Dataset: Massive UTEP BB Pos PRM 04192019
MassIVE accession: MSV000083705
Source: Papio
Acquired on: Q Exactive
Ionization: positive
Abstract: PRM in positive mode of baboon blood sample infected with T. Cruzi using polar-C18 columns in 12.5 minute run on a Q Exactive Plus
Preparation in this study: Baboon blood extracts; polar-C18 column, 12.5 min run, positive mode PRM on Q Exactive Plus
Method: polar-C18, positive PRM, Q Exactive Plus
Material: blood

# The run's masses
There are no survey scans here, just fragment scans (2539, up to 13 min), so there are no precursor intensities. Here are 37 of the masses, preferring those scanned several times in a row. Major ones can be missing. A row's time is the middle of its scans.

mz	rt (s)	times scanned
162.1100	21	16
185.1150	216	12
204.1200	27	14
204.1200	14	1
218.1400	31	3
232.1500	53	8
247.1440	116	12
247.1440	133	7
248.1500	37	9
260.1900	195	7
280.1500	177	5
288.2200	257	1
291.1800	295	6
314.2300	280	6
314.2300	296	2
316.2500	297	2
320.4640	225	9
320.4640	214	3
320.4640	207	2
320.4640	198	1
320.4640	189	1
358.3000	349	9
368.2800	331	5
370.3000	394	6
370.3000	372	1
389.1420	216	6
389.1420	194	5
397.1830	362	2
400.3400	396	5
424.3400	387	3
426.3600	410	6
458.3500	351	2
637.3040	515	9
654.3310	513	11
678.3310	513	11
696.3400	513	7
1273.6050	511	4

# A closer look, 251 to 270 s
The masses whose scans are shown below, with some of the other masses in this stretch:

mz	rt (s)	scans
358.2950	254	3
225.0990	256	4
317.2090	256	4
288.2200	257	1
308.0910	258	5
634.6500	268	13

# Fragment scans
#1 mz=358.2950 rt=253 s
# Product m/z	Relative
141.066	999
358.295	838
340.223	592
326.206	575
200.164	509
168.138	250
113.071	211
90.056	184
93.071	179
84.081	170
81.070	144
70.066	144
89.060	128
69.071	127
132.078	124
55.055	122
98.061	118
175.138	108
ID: Best ion formula, uncertain: C20H40NO4+. This scan alone may not settle the call.

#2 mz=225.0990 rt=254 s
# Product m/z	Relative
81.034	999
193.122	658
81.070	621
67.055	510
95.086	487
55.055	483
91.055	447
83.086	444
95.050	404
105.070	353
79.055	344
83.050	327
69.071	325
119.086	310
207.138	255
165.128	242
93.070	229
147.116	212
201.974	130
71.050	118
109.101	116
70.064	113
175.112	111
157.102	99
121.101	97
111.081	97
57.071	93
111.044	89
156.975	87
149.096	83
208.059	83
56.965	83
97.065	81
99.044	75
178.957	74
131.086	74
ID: Low-mass fragments fit 157.102 C12H13+, 131.086 C10H11+, 121.101 C9H13+, 119.086 C9H11+, 109.101 C8H13+, 105.070 C8H9+, 95.086 C7H11+, 93.070 C7H9+, 91.055 C7H7+, 83.086 C6H11+, 81.070 C6H9+, 79.055 C6H7+, 70.064 C4H8N+, 69.071 C5H9+, 67.055 C5H7+, 57.071 C4H9+, 55.055 C4H7+. Formula: undetermined. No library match.

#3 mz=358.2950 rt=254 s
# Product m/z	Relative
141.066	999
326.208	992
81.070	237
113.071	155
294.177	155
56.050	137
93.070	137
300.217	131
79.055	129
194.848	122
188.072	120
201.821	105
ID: Best ion formula, uncertain: C20H40NO4+. This scan alone may not settle the call.

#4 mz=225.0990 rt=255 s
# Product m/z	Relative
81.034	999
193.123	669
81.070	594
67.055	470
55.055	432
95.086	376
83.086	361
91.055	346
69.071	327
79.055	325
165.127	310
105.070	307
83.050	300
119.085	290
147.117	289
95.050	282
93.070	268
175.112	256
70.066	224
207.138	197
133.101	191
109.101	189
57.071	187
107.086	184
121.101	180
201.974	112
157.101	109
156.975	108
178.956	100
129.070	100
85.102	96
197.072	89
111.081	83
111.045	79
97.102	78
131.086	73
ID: Low-mass fragments fit 131.086 C10H11+, 109.101 C8H13+, 107.086 C8H11+, 105.070 C8H9+, 95.086 C7H11+, 93.070 C7H9+, 91.055 C7H7+, 85.102 C6H13+, 83.086 C6H11+, 81.070 C6H9+, 79.055 C6H7+, 70.066 C4H8N+, 69.071 C5H9+, 67.055 C5H7+, 57.071 C4H9+, 55.055 C4H7+. Formula: undetermined. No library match.

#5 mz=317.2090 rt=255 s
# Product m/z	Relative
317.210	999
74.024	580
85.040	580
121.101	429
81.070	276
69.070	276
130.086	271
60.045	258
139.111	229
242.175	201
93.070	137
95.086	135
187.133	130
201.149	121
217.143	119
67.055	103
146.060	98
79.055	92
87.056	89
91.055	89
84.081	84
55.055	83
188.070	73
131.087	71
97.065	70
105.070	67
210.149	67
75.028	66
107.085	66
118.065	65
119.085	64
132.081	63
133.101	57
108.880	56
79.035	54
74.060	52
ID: Low-mass fragments fit 105.070 C8H9+, 95.086 C7H11+, 93.070 C7H9+, 91.055 C7H7+, 87.056 C3H7N2O+, 85.040 C3H5N2O+, 84.081 C5H10N+, 81.070 C6H9+, 79.055 C6H7+, 74.060 C3H8NO+, 74.024 C2H4NO2+, 69.070 C5H9+, 67.055 C5H7+, 60.045 C2H6NO+, 55.055 C4H7+. Formula: undetermined. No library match.

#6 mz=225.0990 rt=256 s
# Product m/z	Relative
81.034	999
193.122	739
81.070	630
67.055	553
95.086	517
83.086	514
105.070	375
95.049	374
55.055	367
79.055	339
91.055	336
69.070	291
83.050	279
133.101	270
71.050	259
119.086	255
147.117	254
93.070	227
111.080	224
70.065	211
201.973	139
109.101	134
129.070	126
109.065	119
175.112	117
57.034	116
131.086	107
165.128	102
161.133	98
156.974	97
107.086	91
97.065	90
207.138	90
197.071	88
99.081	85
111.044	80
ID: Low-mass fragments fit 131.086 C10H11+, 129.070 C10H9+, 119.086 C9H11+, 109.101 C8H13+, 107.086 C8H11+, 105.070 C8H9+, 95.086 C7H11+, 93.070 C7H9+, 91.055 C7H7+, 83.086 C6H11+, 81.070 C6H9+, 79.055 C6H7+, 70.065 C4H8N+, 69.070 C5H9+, 67.055 C5H7+, 57.034 C3H5O+, 55.055 C4H7+. Formula: undetermined. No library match.

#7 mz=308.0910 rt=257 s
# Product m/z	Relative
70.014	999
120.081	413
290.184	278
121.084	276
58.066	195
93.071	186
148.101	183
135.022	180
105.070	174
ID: Best ion formula, uncertain: C17H11N5Na+.

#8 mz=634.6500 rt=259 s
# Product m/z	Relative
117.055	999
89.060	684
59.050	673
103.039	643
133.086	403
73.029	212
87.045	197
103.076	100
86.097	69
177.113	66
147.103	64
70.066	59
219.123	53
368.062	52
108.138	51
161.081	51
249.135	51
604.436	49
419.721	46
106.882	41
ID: Low-mass fragments fit 117.055 C5H9O3+, 103.039 C4H7O3+, 89.060 C4H9O2+, 87.045 C4H7O2+, 86.097 C5H12N+, 73.029 C3H5O2+, 70.066 C4H8N+, 59.050 C3H7O+. Formula: undetermined. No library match.

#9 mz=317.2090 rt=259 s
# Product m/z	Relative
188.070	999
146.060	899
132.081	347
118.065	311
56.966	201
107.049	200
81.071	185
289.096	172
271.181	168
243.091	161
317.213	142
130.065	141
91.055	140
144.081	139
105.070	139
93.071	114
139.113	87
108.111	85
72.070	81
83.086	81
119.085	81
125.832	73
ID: Best ion formula, uncertain: C20H29O3+. This scan alone may not settle the call. Some main peaks are unassigned, so the spectrum may be mixed.

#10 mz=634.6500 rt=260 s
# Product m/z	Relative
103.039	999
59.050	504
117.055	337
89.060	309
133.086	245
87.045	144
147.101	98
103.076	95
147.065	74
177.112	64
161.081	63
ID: Low-mass fragments fit 117.055 C5H9O3+, 103.039 C4H7O3+, 89.060 C4H9O2+, 87.045 C4H7O2+, 59.050 C3H7O+. Formula: undetermined. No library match.

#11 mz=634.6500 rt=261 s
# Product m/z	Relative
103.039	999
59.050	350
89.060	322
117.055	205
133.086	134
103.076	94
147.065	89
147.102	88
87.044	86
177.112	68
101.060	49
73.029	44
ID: Low-mass fragments fit 117.055 C5H9O3+, 103.039 C4H7O3+, 89.060 C4H9O2+, 87.044 C4H7O2+, 59.050 C3H7O+. Formula: undetermined. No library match.

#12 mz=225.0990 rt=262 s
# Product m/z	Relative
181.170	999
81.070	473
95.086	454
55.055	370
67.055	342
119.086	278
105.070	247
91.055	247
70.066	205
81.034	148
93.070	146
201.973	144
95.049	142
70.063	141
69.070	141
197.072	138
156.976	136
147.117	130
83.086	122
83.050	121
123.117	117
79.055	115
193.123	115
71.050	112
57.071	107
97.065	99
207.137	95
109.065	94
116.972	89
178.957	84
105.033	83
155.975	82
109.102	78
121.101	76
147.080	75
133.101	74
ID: Low-mass fragments fit 121.101 C9H13+, 109.102 C8H13+, 105.070 C8H9+, 95.086 C7H11+, 93.070 C7H9+, 91.055 C7H7+, 83.086 C6H11+, 81.070 C6H9+, 79.055 C6H7+, 70.066 C4H8N+, 69.070 C5H9+, 67.055 C5H7+, 57.071 C4H9+, 55.055 C4H7+. Formula: undetermined. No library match.

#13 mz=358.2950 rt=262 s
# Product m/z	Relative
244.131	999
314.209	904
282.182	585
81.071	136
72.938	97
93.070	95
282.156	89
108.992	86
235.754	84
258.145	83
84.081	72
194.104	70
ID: Best ion formula, uncertain: C20H40NO4+. This scan alone may not settle the call. Some main peaks are unassigned, so the spectrum may be mixed.

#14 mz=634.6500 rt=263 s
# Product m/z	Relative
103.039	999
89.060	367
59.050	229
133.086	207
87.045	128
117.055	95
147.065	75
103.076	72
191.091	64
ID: Low-mass fragments fit 117.055 C5H9O3+, 103.039 C4H7O3+, 89.060 C4H9O2+, 87.045 C4H7O2+, 59.050 C3H7O+. Formula: undetermined. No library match.

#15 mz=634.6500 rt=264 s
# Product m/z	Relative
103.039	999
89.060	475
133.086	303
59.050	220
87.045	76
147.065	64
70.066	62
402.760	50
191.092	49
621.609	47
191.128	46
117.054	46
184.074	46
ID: Low-mass fragments fit 103.039 C4H7O3+, 89.060 C4H9O2+, 87.045 C4H7O2+, 70.066 C4H8N+, 59.050 C3H7O+. Formula: undetermined. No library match.

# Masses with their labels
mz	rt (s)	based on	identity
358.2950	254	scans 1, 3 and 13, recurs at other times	tentatively C20H40NO4+ (perhaps background, or a peak's tail)
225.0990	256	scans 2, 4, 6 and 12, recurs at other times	unknown (perhaps background, or a peak's tail)
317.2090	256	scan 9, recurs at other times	tentatively C20H29O3+ (the spectrum may be mixed) (perhaps background, or a peak's tail)
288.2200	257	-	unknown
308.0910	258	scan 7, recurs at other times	tentatively C17H11N5Na+ (perhaps background, or a peak's tail)
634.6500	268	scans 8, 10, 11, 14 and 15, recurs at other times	unknown (perhaps background, or a peak's tail)